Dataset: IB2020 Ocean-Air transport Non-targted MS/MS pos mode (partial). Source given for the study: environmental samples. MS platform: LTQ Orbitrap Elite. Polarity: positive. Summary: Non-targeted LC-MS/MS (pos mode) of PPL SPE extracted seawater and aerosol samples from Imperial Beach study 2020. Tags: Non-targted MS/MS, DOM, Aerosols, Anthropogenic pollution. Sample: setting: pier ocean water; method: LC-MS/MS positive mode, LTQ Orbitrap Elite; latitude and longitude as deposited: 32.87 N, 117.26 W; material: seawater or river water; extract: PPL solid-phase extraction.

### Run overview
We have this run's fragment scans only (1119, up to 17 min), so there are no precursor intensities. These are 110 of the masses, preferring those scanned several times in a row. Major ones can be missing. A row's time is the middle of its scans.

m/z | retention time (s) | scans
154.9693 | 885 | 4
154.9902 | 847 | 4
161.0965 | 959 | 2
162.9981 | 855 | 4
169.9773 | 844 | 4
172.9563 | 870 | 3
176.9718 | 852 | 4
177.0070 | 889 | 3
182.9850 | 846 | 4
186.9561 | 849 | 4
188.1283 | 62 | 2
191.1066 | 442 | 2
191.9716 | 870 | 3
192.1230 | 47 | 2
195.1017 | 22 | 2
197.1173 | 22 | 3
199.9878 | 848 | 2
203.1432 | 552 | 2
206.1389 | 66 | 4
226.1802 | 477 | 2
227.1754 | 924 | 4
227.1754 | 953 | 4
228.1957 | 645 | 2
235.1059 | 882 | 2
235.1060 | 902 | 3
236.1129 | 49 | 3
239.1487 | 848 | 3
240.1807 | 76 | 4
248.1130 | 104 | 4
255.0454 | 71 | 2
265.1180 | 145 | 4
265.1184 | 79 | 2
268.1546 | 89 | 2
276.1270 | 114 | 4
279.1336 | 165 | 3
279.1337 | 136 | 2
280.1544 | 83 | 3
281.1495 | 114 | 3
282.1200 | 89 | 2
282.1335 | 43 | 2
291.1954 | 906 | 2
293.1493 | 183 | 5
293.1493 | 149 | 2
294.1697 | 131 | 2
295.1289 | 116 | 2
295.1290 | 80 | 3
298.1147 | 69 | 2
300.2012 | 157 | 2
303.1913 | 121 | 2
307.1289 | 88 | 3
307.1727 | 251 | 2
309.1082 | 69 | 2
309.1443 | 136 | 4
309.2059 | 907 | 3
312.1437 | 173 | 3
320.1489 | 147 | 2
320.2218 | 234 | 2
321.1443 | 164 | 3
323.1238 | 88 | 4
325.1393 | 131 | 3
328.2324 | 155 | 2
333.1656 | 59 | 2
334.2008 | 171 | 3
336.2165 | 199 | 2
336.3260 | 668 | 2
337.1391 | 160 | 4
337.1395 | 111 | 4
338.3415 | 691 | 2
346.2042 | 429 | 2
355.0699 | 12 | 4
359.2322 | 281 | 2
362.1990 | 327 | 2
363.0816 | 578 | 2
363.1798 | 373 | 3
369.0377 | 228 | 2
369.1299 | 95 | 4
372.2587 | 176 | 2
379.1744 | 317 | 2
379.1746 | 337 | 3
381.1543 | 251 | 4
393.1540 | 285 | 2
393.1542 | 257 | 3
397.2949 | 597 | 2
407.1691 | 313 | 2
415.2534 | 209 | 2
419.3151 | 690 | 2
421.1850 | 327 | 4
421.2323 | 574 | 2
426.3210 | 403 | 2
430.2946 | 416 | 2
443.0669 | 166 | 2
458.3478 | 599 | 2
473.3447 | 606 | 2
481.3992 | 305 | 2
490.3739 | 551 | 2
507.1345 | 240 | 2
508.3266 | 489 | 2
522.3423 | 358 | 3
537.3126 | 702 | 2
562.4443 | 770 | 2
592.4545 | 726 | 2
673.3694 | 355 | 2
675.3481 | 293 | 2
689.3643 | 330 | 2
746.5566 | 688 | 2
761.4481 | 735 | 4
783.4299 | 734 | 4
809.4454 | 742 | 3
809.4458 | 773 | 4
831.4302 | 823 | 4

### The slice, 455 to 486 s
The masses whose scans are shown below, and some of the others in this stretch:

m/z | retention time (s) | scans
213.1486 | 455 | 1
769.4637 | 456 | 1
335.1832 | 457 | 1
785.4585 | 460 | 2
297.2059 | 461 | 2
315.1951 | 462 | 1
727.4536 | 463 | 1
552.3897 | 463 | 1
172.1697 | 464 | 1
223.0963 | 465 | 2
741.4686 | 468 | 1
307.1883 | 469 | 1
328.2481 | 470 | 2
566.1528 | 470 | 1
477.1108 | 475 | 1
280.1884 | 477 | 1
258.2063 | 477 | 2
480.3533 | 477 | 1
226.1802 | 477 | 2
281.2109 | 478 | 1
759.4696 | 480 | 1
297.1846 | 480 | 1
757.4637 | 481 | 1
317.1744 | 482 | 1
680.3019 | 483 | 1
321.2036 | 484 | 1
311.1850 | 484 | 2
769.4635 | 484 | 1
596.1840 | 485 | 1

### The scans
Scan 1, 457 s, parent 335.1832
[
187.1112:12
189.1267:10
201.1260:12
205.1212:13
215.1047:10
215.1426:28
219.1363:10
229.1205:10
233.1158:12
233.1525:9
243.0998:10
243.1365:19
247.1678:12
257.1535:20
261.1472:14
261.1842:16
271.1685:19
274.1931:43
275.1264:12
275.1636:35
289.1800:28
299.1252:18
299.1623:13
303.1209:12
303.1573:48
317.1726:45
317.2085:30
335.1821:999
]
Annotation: Ion formula probably C17H28NaO5+. This spectrum alone may not be enough to confirm it.

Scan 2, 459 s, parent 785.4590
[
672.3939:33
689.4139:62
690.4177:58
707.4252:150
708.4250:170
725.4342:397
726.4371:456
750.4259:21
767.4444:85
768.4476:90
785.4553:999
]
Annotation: Precursor loses H2O to 767.4444, C2H4O2 to 725.4342. Formula: undetermined. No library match.

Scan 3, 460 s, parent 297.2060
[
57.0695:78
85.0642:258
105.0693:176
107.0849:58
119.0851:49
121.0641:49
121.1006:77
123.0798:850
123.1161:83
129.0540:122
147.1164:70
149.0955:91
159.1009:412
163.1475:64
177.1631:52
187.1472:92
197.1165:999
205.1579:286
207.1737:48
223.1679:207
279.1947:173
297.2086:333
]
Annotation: The ion is C17H29O4+.
Peak assignments: 279.1947 C17H27O3+ (H2O lost); 223.1679 C14H23O2+ (C3H6O2 lost); 207.1737 C14H23O+ (C3H6O3 lost); 205.1579 C14H21O+ (C3H8O3 lost); 197.1165 C11H17O3+ (C6H12O lost); 187.1472 C14H19+; 177.1631 C13H21+ (C4H8O4 lost); 163.1475 C12H19+ (C5H10O4 lost); 159.1009 C8H15O3+ (C9H14O lost); 149.0955 C10H13O+ (C7H16O3 lost); 147.1164 C11H15+ (C6H14O4 lost); 129.0540 C6H9O3+ (C11H20O lost); 123.1161 C9H15+ (C8H14O4 lost); 123.0798 C8H11O+ (C9H18O3 lost); 121.1006 C9H13+ (C8H16O4 lost); 121.0641 C8H9O+ (C9H20O3 lost); 119.0851 C9H11+ (C8H18O4 lost); 107.0849 C8H11+ (C9H18O4 lost); 105.0693 C8H9+ (C9H20O4 lost); 85.0642 C5H9O+; 57.0695 C4H9+

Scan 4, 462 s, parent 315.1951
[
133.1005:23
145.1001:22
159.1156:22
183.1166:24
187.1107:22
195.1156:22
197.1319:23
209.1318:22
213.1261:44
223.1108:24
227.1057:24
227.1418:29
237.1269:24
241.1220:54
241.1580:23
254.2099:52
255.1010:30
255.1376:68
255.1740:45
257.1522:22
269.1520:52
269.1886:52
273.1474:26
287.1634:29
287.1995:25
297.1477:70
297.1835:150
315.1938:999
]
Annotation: The ion is C20H27O3+.
Peak assignments: 315.1938 C20H27O3+ (precursor); 297.1835 C20H25O2+ (H2O lost); 287.1995 C19H27O2+ (CO lost); 287.1634 C18H23O3+ (C2H4 lost); 273.1474 C17H21O3+ (C3H6 lost); 269.1886 C19H25O+ (CH2O2 lost); 269.1520 C18H21O2+ (C2H6O lost); 257.1522 C17H21O2+ (C3H6O lost); 255.1740 C18H23O+ (C2H4O2 lost); 255.1376 C17H19O2+ (C3H8O lost); 241.1580 C17H21O+ (C3H6O2 lost); 241.1220 C16H17O2+ (C4H10O lost); 237.1269 C17H17O+; 227.1418 C16H19O+ (C4H8O2 lost); 227.1057 C15H15O2+ (C5H12O lost); 213.1261 C15H17O+ (C5H10O2 lost); 209.1318 C16H17+ (C4H10O3 lost); 197.1319 C15H17+ (C5H10O3 lost); 195.1156 C15H15+ (C5H12O3 lost); 187.1107 C13H15O+ (C7H12O2 lost); 183.1166 C14H15+ (C6H12O3 lost); 159.1156 C12H15+ (C8H12O3 lost); 145.1001 C11H13+ (C9H14O3 lost); 133.1005 C10H13+ (C10H14O3 lost)

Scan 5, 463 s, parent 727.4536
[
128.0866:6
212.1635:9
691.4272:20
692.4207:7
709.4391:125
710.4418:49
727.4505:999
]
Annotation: Likely formula C41H62N2O9 ([M+H]+, ion C41H63N2O9+).
Peak assignments: 727.4505 C41H63N2O9+ (precursor); 709.4391 C41H61N2O8+ (H2O lost); 691.4272 C41H59N2O7+ (2 H2O lost); 212.1635 C12H22NO2+

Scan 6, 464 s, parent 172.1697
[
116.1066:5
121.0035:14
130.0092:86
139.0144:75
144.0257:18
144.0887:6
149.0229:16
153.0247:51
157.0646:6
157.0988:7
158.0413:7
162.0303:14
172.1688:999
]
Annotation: Ion formula probably C10H22NO+.

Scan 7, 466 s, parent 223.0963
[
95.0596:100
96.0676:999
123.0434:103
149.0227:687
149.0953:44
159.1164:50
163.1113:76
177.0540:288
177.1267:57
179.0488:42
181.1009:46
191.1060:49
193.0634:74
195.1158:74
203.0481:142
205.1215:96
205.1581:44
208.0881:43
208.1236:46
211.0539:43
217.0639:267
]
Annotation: The ion is C12H15O4+.

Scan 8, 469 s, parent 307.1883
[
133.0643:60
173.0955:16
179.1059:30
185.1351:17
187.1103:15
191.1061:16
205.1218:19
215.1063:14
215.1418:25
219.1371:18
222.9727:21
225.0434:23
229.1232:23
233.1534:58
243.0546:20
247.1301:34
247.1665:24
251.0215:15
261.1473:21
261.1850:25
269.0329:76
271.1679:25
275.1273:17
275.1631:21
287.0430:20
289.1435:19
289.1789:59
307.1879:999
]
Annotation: Precursor loses C2H4O2 to 247.1665. Formula: undetermined. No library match.

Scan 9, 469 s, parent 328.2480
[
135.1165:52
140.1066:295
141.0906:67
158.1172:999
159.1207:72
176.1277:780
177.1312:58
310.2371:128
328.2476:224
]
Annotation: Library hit: CC(C)CC1NC(=O)CCCCCCCC(C)OC(=O)CC1O; C18H33NO4; [M+H]+.
Peak assignments: 328.2476 C18H34NO4+ (precursor); 310.2371 C18H32NO3+ (H2O lost); 176.1277 C8H18NO3+ (C10H16O lost); 158.1172 C8H16NO2+ (C10H18O2 lost); 140.1066 C8H14NO+ (C10H20O3 lost); 135.1165 C10H15+ (C8H19NO4 lost)

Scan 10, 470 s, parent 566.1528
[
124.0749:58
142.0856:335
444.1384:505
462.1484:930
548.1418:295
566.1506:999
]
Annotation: Precursor loses H2O to 548.1418. By mass alone: 142.0856 C7H12NO2+, 124.0749 C7H10NO+. Formula: undetermined. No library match.

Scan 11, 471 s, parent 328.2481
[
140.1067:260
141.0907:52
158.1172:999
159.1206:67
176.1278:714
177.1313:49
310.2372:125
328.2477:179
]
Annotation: [M+H]+ of C18H33NO4; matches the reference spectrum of CC(C)CC1NC(=O)CCCCCCCC(C)OC(=O)CC1O.
Peak assignments: 328.2477 C18H34NO4+ (precursor); 310.2372 C18H32NO3+ (H2O lost); 176.1278 C8H18NO3+ (C10H16O lost); 158.1172 C8H16NO2+ (C10H18O2 lost); 140.1067 C8H14NO+ (C10H20O3 lost)

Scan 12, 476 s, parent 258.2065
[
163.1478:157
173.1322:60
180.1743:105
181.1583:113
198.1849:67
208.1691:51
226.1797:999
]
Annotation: Likely formula C14H27NO3 ([M+H]+, ion C14H28NO3+).
Peak assignments: 226.1797 C13H24NO2+ (CH4O lost); 208.1691 C13H22NO+; 198.1849 C12H24NO+ (C2H4O2 lost); 181.1583 C12H21O+ (C2H7NO2 lost); 180.1743 C12H22N+ (C2H6O3 lost); 173.1322 C13H17+; 163.1478 C12H19+
Chance of each structure for C14H27NO3 [M+H]+: COC(=O)CCCCCCCCCCCC(N)=O (in silico) (9%); 14-amino-14-oxotetradecanoic acid, NC(=O)CCCCCCCCCCCCC(=O)O (in silico) (3%); none of these (88%)

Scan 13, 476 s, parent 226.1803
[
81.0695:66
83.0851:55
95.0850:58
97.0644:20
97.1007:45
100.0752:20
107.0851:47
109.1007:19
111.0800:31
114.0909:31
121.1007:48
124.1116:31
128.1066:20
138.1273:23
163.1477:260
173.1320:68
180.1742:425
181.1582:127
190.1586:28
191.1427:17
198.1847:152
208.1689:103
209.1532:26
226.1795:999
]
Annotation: The ion is C13H24NO2+.
Peak assignments: 226.1795 C13H24NO2+ (precursor); 209.1532 C13H21O2+ (NH3 lost); 208.1689 C13H22NO+ (H2O lost); 198.1847 C12H24NO+ (CO lost); 191.1427 C13H19O+ (H2O + NH3 lost); 190.1586 C13H20N+ (2 H2O lost); 181.1582 C12H21O+ (CH3NO lost); 180.1742 C12H22N+ (CH2O2 lost); 173.1320 C13H17+ (2 H2O + NH3 lost); 163.1477 C12H19+ (CH5NO2 lost); 138.1273 C9H16N+ (C4H8O2 lost); 128.1066 C7H14NO+ (C6H10O lost); 124.1116 C8H14N+ (C5H10O2 lost); 121.1007 C9H13+ (C4H11NO2 lost); 114.0909 C6H12NO+ (C7H12O lost); 111.0800 C7H11O+ (C6H13NO lost); 109.1007 C8H13+ (C5H11NO2 lost); 107.0851 C8H11+ (C5H13NO2 lost); 100.0752 C5H10NO+ (C8H14O lost); 97.1007 C7H13+ (C6H11NO2 lost); 97.0644 C6H9O+ (C7H15NO lost); 95.0850 C7H11+ (C6H13NO2 lost); 83.0851 C6H11+ (C7H13NO2 lost); 81.0695 C6H9+ (C7H15NO2 lost)

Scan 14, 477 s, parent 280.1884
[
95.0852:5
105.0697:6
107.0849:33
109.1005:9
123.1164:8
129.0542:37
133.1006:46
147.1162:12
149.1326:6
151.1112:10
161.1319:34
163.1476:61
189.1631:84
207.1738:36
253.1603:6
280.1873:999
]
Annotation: Appears at about the same time as scan 12, and together they fit one molecule, C14H27NO3, as [M+H]+ there and [M+Na]+ here. That would make the ion C14H27NNaO3+.
Peak assignments: 280.1873 C14H27NNaO3+ (precursor); 207.1738 C14H23O+; 189.1631 C14H21+; 163.1476 C12H19+; 161.1319 C12H17+; 151.1112 C10H15O+; 149.1326 C11H17+; 147.1162 C11H15+; 133.1006 C10H13+; 129.0542 C6H9O3+ (C8H18NNa lost); 123.1164 C9H15+ (C5H12NNaO3 lost); 109.1005 C8H13+ (C6H14NNaO3 lost); 107.0849 C8H11+; 105.0697 C8H9+; 95.0852 C7H11+ (C7H16NNaO3 lost)

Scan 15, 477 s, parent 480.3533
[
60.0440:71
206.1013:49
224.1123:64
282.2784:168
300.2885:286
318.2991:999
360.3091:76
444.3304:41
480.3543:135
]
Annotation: The ion is C24H50NO8+.
Peak assignments: 480.3543 C24H50NO8+ (precursor); 444.3304 C24H46NO6+ (2 H2O lost); 360.3091 C20H42NO4+ (C4H8O4 lost); 318.2991 C18H40NO3+ (C6H10O5 lost); 300.2885 C18H38NO2+ (C6H12O6 lost); 282.2784 C18H36NO+ (C6H14O7 lost); 224.1123 C8H18NO6+; 206.1013 C8H16NO5+; 60.0440 C2H6NO+

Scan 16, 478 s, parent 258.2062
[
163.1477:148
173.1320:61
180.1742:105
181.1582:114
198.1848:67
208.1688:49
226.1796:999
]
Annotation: Likely formula C14H27NO3 ([M+H]+, ion C14H28NO3+). Likely class: Fatty Acyls.
Peak assignments: 226.1796 C13H24NO2+ (CH4O lost); 208.1688 C13H22NO+; 198.1848 C12H24NO+ (C2H4O2 lost); 181.1582 C12H21O+ (C2H7NO2 lost); 180.1742 C12H22N+ (C2H6O3 lost); 173.1320 C13H17+; 163.1477 C12H19+
Chance of each structure for C14H27NO3 [M+H]+: COC(=O)CCCCCCCCCCCC(N)=O (in silico) (9%); 14-amino-14-oxotetradecanoic acid, NC(=O)CCCCCCCCCCCCC(=O)O (in silico) (3%); none of these (88%)

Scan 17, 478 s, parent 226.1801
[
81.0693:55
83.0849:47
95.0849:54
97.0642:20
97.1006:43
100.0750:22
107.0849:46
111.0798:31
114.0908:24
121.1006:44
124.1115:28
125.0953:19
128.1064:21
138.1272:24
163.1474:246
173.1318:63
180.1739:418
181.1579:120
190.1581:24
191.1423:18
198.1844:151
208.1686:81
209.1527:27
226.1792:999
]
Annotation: The ion is C13H24NO2+.
Peak assignments: 226.1792 C13H24NO2+ (precursor); 209.1527 C13H21O2+ (NH3 lost); 208.1686 C13H22NO+ (H2O lost); 198.1844 C12H24NO+ (CO lost); 191.1423 C13H19O+ (H2O + NH3 lost); 190.1581 C13H20N+ (2 H2O lost); 181.1579 C12H21O+ (CH3NO lost); 180.1739 C12H22N+ (CH2O2 lost); 173.1318 C13H17+ (2 H2O + NH3 lost); 163.1474 C12H19+ (CH5NO2 lost); 138.1272 C9H16N+ (C4H8O2 lost); 128.1064 C7H14NO+ (C6H10O lost); 125.0953 C8H13O+ (C5H11NO lost); 124.1115 C8H14N+ (C5H10O2 lost); 121.1006 C9H13+ (C4H11NO2 lost); 114.0908 C6H12NO+ (C7H12O lost); 111.0798 C7H11O+ (C6H13NO lost); 107.0849 C8H11+ (C5H13NO2 lost); 100.0750 C5H10NO+ (C8H14O lost); 97.1006 C7H13+ (C6H11NO2 lost); 97.0642 C6H9O+ (C7H15NO lost); 95.0849 C7H11+ (C6H13NO2 lost); 83.0849 C6H11+ (C7H13NO2 lost); 81.0693 C6H9+ (C7H15NO2 lost)

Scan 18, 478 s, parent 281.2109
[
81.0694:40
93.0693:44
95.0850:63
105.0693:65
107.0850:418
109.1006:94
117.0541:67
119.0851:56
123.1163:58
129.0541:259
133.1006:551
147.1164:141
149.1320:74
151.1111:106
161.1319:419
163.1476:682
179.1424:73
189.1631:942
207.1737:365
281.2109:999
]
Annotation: The ion is C17H29O3+.
Peak assignments: 281.2109 C17H29O3+ (precursor); 207.1737 C14H23O+ (C3H6O2 lost); 189.1631 C14H21+ (C3H8O3 lost); 179.1424 C12H19O+ (C5H10O2 lost); 163.1476 C12H19+ (C5H10O3 lost); 161.1319 C12H17+ (C5H12O3 lost); 151.1111 C10H15O+ (C7H14O2 lost); 149.1320 C11H17+ (C6H12O3 lost); 147.1164 C11H15+ (C6H14O3 lost); 133.1006 C10H13+ (C7H16O3 lost); 129.0541 C6H9O3+ (C11H20 lost); 123.1163 C9H15+ (C8H14O3 lost); 119.0851 C9H11+ (C8H18O3 lost); 117.0541 C5H9O3+ (C12H20 lost); 109.1006 C8H13+ (C9H16O3 lost); 107.0850 C8H11+ (C9H18O3 lost); 105.0693 C8H9+ (C9H20O3 lost); 95.0850 C7H11+ (C10H18O3 lost); 93.0693 C7H9+ (C10H20O3 lost); 81.0694 C6H9+

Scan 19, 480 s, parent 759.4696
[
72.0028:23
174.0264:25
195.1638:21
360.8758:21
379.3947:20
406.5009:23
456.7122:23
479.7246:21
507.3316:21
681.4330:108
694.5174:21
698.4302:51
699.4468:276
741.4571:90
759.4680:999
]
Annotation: Ion formula probably C42H65N2O10+. The selected precursor is its M+2 isotope peak.

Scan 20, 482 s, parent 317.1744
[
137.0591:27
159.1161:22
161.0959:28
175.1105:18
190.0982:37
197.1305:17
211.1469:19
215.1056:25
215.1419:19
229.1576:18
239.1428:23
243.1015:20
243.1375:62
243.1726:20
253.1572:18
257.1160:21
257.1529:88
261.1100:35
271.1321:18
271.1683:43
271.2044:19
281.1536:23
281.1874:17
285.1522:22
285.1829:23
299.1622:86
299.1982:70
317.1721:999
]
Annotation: The ion is C19H25O4+.
Peak assignments: 317.1721 C19H25O4+ (precursor); 299.1622 C19H23O3+ (H2O lost); 271.1683 C18H23O2+ (CH2O2 lost); 271.1321 C17H19O3+ (C2H6O lost); 257.1529 C17H21O2+ (C2H4O2 lost); 257.1160 C16H17O3+ (C3H8O lost); 253.1572 C18H21O+ (CH2O2 + H2O lost); 243.1726 C17H23O+ (C2H2O3 lost); 243.1375 C16H19O2+ (C3H6O2 lost); 243.1015 C15H15O3+ (C4H10O lost); 239.1428 C17H19O+ (C2H6O3 lost); 229.1576 C16H21O+ (C3H4O3 lost); 215.1419 C15H19O+ (C4H6O3 lost); 215.1056 C14H15O2+ (C5H10O2 lost); 211.1469 C16H19+ (C3H6O4 lost); 190.0982 C12H14O2+•; 175.1105 C12H15O+ (C7H10O3 lost); 161.0959 C11H13O+ (C8H12O3 lost); 159.1161 C12H15+ (C7H10O4 lost); 137.0591 C8H9O2+ (C11H16O2 lost)

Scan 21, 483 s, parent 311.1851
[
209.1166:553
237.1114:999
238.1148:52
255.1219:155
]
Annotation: Ion formula probably C17H27O5+.
Peak assignments: 255.1219 C13H19O5+ (C4H8 lost); 237.1114 C13H17O4+ (C4H10O lost); 209.1166 C12H17O3+ (C5H10O2 lost)

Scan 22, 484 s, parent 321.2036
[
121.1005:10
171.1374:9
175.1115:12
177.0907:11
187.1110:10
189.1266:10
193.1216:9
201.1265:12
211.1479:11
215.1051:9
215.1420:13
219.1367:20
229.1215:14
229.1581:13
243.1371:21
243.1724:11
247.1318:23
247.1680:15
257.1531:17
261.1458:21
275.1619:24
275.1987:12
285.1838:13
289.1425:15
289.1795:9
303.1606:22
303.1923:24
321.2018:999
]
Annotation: Ion formula probably C17H30NaO4+. This ion alone may not settle the call.

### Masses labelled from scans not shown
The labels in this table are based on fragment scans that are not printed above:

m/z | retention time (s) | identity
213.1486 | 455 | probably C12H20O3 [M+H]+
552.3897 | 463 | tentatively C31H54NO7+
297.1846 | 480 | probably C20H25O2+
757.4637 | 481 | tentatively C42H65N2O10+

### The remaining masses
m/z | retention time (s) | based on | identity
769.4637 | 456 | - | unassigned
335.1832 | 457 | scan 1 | tentatively C17H28NaO5+
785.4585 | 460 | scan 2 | unassigned
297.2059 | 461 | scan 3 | C17H29O4+
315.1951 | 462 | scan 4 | C20H27O3+
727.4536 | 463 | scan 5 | probably C41H62N2O9 [M+H]+
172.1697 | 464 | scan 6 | tentatively C10H22NO+
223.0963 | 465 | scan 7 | probably C12H15O4+
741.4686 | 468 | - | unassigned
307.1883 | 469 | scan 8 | unassigned
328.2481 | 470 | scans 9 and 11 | putatively CC(C)CC1NC(=O)CCCCCCCC(C)OC(=O)CC1O, C18H33NO4 [M+H]+
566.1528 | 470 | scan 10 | unassigned
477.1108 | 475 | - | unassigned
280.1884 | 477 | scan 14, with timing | probably [M+Na]+ of the molecule that gives 258.2063 (C14H27NO3)
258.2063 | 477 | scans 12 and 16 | probably C14H27NO3 [M+H]+
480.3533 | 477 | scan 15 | C24H50NO8+
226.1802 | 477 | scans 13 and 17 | C13H24NO2+
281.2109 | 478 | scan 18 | C17H29O3+
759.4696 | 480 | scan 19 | perhaps an isotope peak of C42H65N2O10+
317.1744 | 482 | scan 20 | C19H25O4+
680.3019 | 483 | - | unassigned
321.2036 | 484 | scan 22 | tentatively C17H30NaO4+
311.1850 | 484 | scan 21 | tentatively C17H27O5+
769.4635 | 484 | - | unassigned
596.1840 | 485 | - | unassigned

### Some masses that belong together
- At 477 s, 2 masses probably come from one molecule, C14H27NO3: 258.2063 [M+H]+ and 280.1884 [M+Na]+.